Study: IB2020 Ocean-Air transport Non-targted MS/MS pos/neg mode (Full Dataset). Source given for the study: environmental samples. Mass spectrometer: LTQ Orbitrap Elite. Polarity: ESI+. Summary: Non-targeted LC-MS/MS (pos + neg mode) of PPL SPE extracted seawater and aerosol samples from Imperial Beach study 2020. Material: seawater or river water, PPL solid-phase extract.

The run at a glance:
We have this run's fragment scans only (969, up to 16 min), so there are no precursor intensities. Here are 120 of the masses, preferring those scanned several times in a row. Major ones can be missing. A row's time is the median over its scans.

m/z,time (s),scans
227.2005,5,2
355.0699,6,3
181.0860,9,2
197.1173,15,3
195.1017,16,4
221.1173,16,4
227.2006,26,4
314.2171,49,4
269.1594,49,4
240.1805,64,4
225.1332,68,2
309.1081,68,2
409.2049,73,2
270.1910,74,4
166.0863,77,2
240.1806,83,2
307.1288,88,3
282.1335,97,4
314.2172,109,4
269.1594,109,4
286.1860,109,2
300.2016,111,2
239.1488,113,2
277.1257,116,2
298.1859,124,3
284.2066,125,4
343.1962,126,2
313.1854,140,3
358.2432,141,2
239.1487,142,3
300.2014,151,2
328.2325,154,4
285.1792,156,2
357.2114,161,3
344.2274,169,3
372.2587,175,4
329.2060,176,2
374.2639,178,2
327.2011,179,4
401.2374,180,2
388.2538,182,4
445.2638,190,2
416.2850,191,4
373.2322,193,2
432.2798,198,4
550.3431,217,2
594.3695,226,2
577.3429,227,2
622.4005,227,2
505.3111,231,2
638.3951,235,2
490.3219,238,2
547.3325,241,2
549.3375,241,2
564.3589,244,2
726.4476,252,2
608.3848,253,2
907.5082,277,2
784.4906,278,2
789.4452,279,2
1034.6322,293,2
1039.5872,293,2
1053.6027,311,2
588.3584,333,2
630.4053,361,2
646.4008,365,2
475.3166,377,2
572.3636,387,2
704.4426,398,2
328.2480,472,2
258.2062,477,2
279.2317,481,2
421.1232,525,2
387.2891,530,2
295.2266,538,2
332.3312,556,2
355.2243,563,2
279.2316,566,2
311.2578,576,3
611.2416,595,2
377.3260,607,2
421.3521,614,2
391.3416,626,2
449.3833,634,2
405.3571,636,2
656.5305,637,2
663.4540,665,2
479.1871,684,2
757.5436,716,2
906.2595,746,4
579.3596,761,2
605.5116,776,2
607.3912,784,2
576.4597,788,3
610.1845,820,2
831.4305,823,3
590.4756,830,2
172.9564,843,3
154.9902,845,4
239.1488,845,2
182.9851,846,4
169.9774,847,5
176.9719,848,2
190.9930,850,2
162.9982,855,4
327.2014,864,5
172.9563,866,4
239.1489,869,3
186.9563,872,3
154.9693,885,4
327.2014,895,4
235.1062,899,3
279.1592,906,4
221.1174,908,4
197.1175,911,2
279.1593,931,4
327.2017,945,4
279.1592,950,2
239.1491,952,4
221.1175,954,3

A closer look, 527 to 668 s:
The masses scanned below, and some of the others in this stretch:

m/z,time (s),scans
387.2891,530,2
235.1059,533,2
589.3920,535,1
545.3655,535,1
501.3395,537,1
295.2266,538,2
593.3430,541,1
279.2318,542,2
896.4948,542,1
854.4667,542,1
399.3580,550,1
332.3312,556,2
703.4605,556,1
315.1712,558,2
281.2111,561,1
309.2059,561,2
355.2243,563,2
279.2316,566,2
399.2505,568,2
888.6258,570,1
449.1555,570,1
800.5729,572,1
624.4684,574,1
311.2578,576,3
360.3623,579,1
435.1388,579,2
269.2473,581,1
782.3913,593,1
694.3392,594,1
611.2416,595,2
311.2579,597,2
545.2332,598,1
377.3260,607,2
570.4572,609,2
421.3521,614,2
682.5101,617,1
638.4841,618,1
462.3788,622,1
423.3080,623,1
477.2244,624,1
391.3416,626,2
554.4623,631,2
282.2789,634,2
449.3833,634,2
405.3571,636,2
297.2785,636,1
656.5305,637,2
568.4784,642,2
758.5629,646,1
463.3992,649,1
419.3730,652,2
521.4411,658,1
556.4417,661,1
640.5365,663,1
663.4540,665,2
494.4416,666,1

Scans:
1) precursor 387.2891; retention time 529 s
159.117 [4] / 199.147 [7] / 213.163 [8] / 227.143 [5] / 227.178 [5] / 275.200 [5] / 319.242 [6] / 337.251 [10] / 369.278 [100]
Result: Ion formula C25H39O3+; adduct and structure open. Class: Steroids and steroid derivatives.
Fragment ions:
369.278 C25H37O2+ (loss of H2O)
337.251 C24H33O+
275.200 C18H27O2+
227.178 C17H23+
227.143 C16H19O+
213.163 C16H21+
199.147 C15H19+
159.117 C12H15+

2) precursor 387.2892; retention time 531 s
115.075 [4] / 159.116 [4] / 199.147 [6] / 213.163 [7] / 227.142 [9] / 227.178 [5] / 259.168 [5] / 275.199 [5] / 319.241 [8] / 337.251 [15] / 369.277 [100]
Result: Ion formula C25H39O3+; adduct and structure open. Class: Steroids and steroid derivatives.
Fragment ions:
369.277 C25H37O2+ (loss of H2O)
337.251 C24H33O+
319.241 C24H31+
275.199 C18H27O2+
259.168 C17H23O2+
227.178 C17H23+
227.142 C16H19O+
213.163 C16H21+
199.147 C15H19+
159.116 C12H15+
115.075 C6H11O2+

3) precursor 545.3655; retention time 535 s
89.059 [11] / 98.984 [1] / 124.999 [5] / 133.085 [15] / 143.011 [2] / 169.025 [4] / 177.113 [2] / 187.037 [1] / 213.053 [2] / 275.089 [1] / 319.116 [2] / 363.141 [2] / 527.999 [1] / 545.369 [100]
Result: Fragments with one fitting formula: 89.059 C4H9O2+. No formula scored well. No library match.

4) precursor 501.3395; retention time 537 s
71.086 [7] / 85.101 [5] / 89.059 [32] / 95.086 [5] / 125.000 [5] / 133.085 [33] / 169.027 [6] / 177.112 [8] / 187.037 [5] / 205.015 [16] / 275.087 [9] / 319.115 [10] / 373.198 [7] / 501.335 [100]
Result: Fragments with one fitting formula: 95.086 C7H11+, 89.059 C4H9O2+, 85.101 C6H13+, 71.086 C5H11+. No formula scored well. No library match.

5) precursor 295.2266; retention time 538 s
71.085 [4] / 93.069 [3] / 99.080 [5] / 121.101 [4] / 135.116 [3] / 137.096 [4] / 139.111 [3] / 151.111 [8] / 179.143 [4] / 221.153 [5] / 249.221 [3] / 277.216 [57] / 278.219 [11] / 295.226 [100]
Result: Level 3: C18H30O3 | [M+H]+ | FA 18:3;O or isomer. Belongs to fatty acid.
Fragment ions:
295.226 precursor
277.216 C18H29O2+ (loss of H2O)
249.221 C17H29O+ (loss of CH2O2)
221.153 C14H21O2+ (loss of C4H10O)
179.143 C12H19O+
151.111 C10H15O+
139.111 C9H15O+
137.096 C9H13O+
135.116 C10H15+
121.101 C9H13+
99.080 C6H11O+
93.069 C7H9+

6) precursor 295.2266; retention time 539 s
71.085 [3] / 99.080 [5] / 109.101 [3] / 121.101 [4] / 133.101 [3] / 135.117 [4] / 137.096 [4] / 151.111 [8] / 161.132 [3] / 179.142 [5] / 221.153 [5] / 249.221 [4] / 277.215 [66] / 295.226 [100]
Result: C18H31O3+; most likely C18H30O3 as [M+H]+. No structure assigned.
Fragment ions:
295.226 precursor
277.215 C18H29O2+ (loss of H2O)
249.221 C17H29O+ (loss of CH2O2)
221.153 C14H21O2+ (loss of C4H10O)
179.142 C12H19O+
161.132 C12H17+
151.111 C10H15O+
137.096 C9H13O+
135.117 C10H15+
121.101 C9H13+
109.101 C8H13+
99.080 C6H11O+
71.085 C5H11+

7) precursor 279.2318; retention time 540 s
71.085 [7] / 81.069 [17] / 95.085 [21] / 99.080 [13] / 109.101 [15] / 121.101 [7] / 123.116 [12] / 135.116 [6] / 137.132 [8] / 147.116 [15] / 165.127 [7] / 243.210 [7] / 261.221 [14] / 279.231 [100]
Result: Ion formula C18H31O2+; adduct and structure open. Class: Fatty Acyls.
Fragment ions:
279.231 precursor
261.221 C18H29O+ (loss of H2O)
243.210 C18H27+ (loss of 2 H2O)
165.127 C11H17O+
147.116 C11H15+
137.132 C10H17+
135.116 C10H15+
123.116 C9H15+
121.101 C9H13+
109.101 C8H13+
99.080 C6H11O+
95.085 C7H11+
81.069 C6H9+
71.085 C5H11+

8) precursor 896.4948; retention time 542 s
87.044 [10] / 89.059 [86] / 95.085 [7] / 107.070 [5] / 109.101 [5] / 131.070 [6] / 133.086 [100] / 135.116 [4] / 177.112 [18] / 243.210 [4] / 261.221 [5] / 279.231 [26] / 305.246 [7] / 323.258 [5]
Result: Fragments with one fitting formula: 131.070 C6H11O3+, 109.101 C8H13+, 107.070 C4H11O3+, 95.085 C7H11+, 89.059 C4H9O2+, 87.044 C4H7O2+. No formula scored well. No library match.

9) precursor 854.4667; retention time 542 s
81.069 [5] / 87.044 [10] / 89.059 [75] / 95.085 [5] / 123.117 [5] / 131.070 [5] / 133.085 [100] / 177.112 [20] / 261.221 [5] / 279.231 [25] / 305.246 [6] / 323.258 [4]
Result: Fragments with one fitting formula: 95.085 C7H11+, 89.059 C4H9O2+, 87.044 C4H7O2+, 81.069 C6H9+. No formula scored well. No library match.

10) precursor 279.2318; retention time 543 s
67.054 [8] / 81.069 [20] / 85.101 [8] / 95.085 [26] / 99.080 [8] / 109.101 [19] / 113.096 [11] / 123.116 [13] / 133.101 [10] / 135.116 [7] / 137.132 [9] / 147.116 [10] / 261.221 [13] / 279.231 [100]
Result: [M+H]+ of FA 18:3, C18H30O2; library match, given at the level the spectrum supports. Class: fatty acid.
Fragment ions:
279.231 precursor
261.221 C18H29O+ (loss of H2O)
147.116 C11H15+
137.132 C10H17+
135.116 C10H15+
123.116 C9H15+
109.101 C8H13+
99.080 C6H11O+
95.085 C7H11+
81.069 C6H9+
67.054 C5H7+

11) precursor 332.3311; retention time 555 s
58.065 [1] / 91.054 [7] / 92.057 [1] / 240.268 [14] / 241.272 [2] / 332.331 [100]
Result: Benzyl-dimethyl-tetradecylammonium, CCCCCCCCCCCCCC[N+](C)(C)Cc1ccccc1 or a close isomer (C23H42N, [M]+). Class: Benzene and substituted derivatives.
Fragment ions:
332.331 precursor
240.268 C16H34N+ (loss of C7H8)
91.054 C7H7+
58.065 C3H8N+

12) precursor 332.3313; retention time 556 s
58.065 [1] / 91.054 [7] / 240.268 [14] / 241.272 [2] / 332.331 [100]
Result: Benzyl-dimethyl-tetradecylammonium, CCCCCCCCCCCCCC[N+](C)(C)Cc1ccccc1 or a close isomer (C23H42N, [M]+). Class: Benzene and substituted derivatives.
Fragment ions:
332.331 precursor
240.268 C16H34N+ (loss of C7H8)
91.054 C7H7+
58.065 C3H8N+

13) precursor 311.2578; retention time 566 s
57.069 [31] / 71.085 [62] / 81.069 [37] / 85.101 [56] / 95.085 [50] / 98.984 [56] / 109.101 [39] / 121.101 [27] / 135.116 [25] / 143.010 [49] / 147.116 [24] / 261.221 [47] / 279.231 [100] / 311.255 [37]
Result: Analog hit: FA 18:1;O2 | [M+H-H2O]+ | delta +14.0157 | +CH2. Ion formula C19H35O3+. Probably one more CH2 (methylated form or homolog); the site is not known. The link is tentative.
Fragment ions:
311.255 precursor
279.231 C18H31O2+ (loss of CH4O)
261.221 C18H29O+
147.116 C11H15+
135.116 C10H15+
121.101 C9H13+
109.101 C8H13+
95.085 C7H11+
85.101 C6H13+
81.069 C6H9+
71.085 C5H11+
57.069 C4H9+

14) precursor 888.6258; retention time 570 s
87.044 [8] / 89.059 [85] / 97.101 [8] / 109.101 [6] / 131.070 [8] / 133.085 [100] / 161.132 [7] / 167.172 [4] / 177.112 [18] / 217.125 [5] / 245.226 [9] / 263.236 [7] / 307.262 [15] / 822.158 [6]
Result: Fragments with one fitting formula: 161.132 C12H17+, 131.070 C6H11O3+, 109.101 C8H13+, 97.101 C7H13+, 89.059 C4H9O2+, 87.044 C4H7O2+. No formula scored well. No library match.

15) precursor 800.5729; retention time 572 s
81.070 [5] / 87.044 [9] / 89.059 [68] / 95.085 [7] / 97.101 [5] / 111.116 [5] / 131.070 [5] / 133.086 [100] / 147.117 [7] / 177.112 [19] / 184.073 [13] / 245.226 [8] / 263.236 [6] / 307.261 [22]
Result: Fragments with one fitting formula: 147.117 C11H15+, 131.070 C6H11O3+, 111.116 C8H15+, 97.101 C7H13+, 95.085 C7H11+, 89.059 C4H9O2+, 87.044 C4H7O2+. No formula scored well. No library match.

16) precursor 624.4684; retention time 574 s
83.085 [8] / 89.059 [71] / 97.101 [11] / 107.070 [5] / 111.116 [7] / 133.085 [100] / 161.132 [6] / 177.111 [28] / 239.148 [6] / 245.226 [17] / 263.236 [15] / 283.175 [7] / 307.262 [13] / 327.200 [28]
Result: C32H66NO10+; most likely C32H62O10 as [M+NH4]+. No structure assigned.
Fragment ions:
327.200 C14H31O8+
307.262 C20H35O2+
283.175 C12H27O7+
263.236 C18H31O+
245.226 C18H29+
239.148 C10H23O6+
177.111 C8H17O4+
161.132 C12H17+
111.116 C8H15+
107.070 C4H11O3+
97.101 C7H13+
89.059 C4H9O2+
83.085 C6H11+

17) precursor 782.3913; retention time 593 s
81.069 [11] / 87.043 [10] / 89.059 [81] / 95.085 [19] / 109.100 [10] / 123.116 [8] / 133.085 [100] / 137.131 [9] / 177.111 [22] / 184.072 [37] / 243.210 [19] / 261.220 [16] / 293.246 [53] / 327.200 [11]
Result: Fragments with one fitting formula: 137.131 C10H17+, 123.116 C9H15+, 109.100 C8H13+, 95.085 C7H11+, 89.059 C4H9O2+, 87.043 C4H7O2+, 81.069 C6H9+. No formula scored well. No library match.

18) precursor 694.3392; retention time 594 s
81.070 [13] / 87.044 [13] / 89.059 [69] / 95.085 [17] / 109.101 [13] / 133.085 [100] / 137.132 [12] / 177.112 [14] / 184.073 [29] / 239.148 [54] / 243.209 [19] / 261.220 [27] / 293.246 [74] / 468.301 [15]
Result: Fragments with one fitting formula: 137.132 C10H17+, 109.101 C8H13+, 95.085 C7H11+, 89.059 C4H9O2+, 87.044 C4H7O2+, 81.070 C6H9+. No formula scored well. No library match.

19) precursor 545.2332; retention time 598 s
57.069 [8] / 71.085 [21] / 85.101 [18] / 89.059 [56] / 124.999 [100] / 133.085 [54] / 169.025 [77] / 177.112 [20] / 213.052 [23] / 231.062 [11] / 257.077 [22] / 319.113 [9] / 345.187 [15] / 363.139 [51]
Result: Fragments with one fitting formula: 89.059 C4H9O2+, 85.101 C6H13+, 71.085 C5H11+, 57.069 C4H9+. No formula scored well. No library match.

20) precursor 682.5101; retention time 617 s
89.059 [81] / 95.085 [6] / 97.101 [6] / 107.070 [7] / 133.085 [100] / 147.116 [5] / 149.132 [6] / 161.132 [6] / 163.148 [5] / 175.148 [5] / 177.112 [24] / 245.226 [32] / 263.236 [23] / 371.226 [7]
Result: C35H72NO11+; most likely C35H68O11 as [M+NH4]+. No structure assigned.
Fragment ions:
371.226 C16H35O9+
263.236 C18H31O+
245.226 C18H29+
177.112 C8H17O4+
175.148 C13H19+
163.148 C12H19+
161.132 C12H17+
149.132 C11H17+
147.116 C11H15+
107.070 C4H11O3+
97.101 C7H13+
95.085 C7H11+
89.059 C4H9O2+

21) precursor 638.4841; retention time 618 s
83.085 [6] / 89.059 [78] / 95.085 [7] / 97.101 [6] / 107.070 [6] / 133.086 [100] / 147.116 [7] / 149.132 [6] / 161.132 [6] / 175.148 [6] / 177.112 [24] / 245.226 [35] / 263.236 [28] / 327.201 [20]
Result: C33H68NO10+; most likely C33H64O10 as [M+NH4]+. No structure assigned.
Fragment ions:
327.201 C14H31O8+
263.236 C18H31O+
245.226 C18H29+
177.112 C8H17O4+
175.148 C13H19+
161.132 C12H17+
149.132 C11H17+
147.116 C11H15+
107.070 C4H11O3+
97.101 C7H13+
95.085 C7H11+
89.059 C4H9O2+
83.085 C6H11+

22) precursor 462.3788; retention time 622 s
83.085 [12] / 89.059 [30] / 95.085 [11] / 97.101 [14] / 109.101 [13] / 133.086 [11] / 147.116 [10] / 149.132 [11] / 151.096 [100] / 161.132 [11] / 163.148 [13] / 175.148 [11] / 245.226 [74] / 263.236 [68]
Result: Best ion formula, uncertain: C25H52NO6+. Another ion of the same compound would help confirm this.
Fragment ions:
245.226 C18H29+
175.148 C13H19+
163.148 C12H19+
161.132 C12H17+
151.096 C6H15O4+
149.132 C11H17+
147.116 C11H15+
109.101 C8H13+
97.101 C7H13+
95.085 C7H11+
83.085 C6H11+

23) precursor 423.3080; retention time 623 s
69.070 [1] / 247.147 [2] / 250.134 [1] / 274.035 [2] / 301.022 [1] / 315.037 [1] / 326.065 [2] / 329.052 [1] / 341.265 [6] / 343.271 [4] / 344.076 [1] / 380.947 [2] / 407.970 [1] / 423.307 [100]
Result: Fragments with one fitting formula: 69.070 C5H9+. No formula scored well. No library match.

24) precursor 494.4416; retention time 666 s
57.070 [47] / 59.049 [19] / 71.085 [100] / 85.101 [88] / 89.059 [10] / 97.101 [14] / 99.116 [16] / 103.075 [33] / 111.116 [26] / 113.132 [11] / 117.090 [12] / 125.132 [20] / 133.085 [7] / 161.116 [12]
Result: C27H60NO6+; most likely C27H56O6 as [M+NH4]+. No structure assigned. Class: Organooxygen compounds.
Ranked candidates for C27H56O6 [M+NH4]+:
CCCCCCCCCCCCOCC(C)OCC(C)OCC(C)OCC(C)OCC(C)O (in silico), p=0.19
CCCCCCCCCCCCOC(C)COC(C)COC(C)COC(C)COC(C)CO, p=0.12
other, p=0.69
Fragment ions:
161.116 C8H17O3+
125.132 C9H17+
117.090 C6H13O2+
113.132 C8H17+
111.116 C8H15+
103.075 C5H11O2+
99.116 C7H15+
97.101 C7H13+
85.101 C6H13+
71.085 C5H11+
59.049 C3H7O+
57.070 C4H9+

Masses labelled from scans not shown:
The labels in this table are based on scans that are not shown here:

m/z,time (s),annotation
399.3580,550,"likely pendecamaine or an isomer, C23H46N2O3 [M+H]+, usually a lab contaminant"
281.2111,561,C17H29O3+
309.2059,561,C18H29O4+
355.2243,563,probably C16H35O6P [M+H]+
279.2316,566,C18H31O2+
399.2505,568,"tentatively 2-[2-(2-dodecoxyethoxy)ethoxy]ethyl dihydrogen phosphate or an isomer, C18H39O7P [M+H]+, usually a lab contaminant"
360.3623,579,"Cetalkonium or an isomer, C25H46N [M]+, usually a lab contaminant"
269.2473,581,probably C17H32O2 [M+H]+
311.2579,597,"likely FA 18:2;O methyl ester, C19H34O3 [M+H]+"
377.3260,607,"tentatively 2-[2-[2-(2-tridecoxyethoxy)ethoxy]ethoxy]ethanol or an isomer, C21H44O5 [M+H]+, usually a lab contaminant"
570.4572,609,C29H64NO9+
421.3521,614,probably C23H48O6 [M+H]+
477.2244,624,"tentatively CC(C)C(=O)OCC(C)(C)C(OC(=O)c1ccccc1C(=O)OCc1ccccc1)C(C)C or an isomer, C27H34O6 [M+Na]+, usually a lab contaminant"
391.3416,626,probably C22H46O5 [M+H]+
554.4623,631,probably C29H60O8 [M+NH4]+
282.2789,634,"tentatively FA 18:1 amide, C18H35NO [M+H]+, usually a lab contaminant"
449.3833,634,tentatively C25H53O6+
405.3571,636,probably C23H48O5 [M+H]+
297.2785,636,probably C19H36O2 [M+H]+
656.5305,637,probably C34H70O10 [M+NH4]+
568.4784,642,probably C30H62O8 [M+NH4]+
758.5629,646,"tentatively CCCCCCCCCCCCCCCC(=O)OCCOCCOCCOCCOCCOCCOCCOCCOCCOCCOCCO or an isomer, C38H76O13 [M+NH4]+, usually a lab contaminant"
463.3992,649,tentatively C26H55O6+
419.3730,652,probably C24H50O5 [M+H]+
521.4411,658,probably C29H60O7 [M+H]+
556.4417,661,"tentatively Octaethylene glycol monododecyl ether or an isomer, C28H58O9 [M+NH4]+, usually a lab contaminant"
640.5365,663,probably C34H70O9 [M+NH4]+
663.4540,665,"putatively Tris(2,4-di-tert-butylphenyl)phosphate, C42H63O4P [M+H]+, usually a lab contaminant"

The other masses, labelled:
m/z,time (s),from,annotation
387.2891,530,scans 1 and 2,C25H39O3+
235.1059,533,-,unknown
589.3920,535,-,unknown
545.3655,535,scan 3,unknown
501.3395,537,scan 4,unknown
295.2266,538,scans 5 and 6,"tentatively FA 18:3;O or an isomer, C18H30O3 [M+H]+"
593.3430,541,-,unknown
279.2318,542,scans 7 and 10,"putatively FA 18:3, C18H30O2 [M+H]+"
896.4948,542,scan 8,unknown
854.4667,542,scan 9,unknown
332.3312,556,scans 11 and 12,"Benzyl-dimethyl-tetradecylammonium or an isomer, C23H42N [M]+, usually a lab contaminant"
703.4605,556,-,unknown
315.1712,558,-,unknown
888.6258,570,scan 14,unknown
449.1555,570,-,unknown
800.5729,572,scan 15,unknown
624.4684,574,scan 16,probably C32H62O10 [M+NH4]+
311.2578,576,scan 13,C19H35O3+
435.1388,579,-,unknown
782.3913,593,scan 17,unknown
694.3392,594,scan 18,unknown
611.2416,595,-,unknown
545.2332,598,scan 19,unknown
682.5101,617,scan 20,probably C35H68O11 [M+NH4]+
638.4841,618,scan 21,probably C33H64O10 [M+NH4]+
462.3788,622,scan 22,tentatively C25H52NO6+
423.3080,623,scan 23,unknown
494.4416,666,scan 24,probably C27H56O6 [M+NH4]+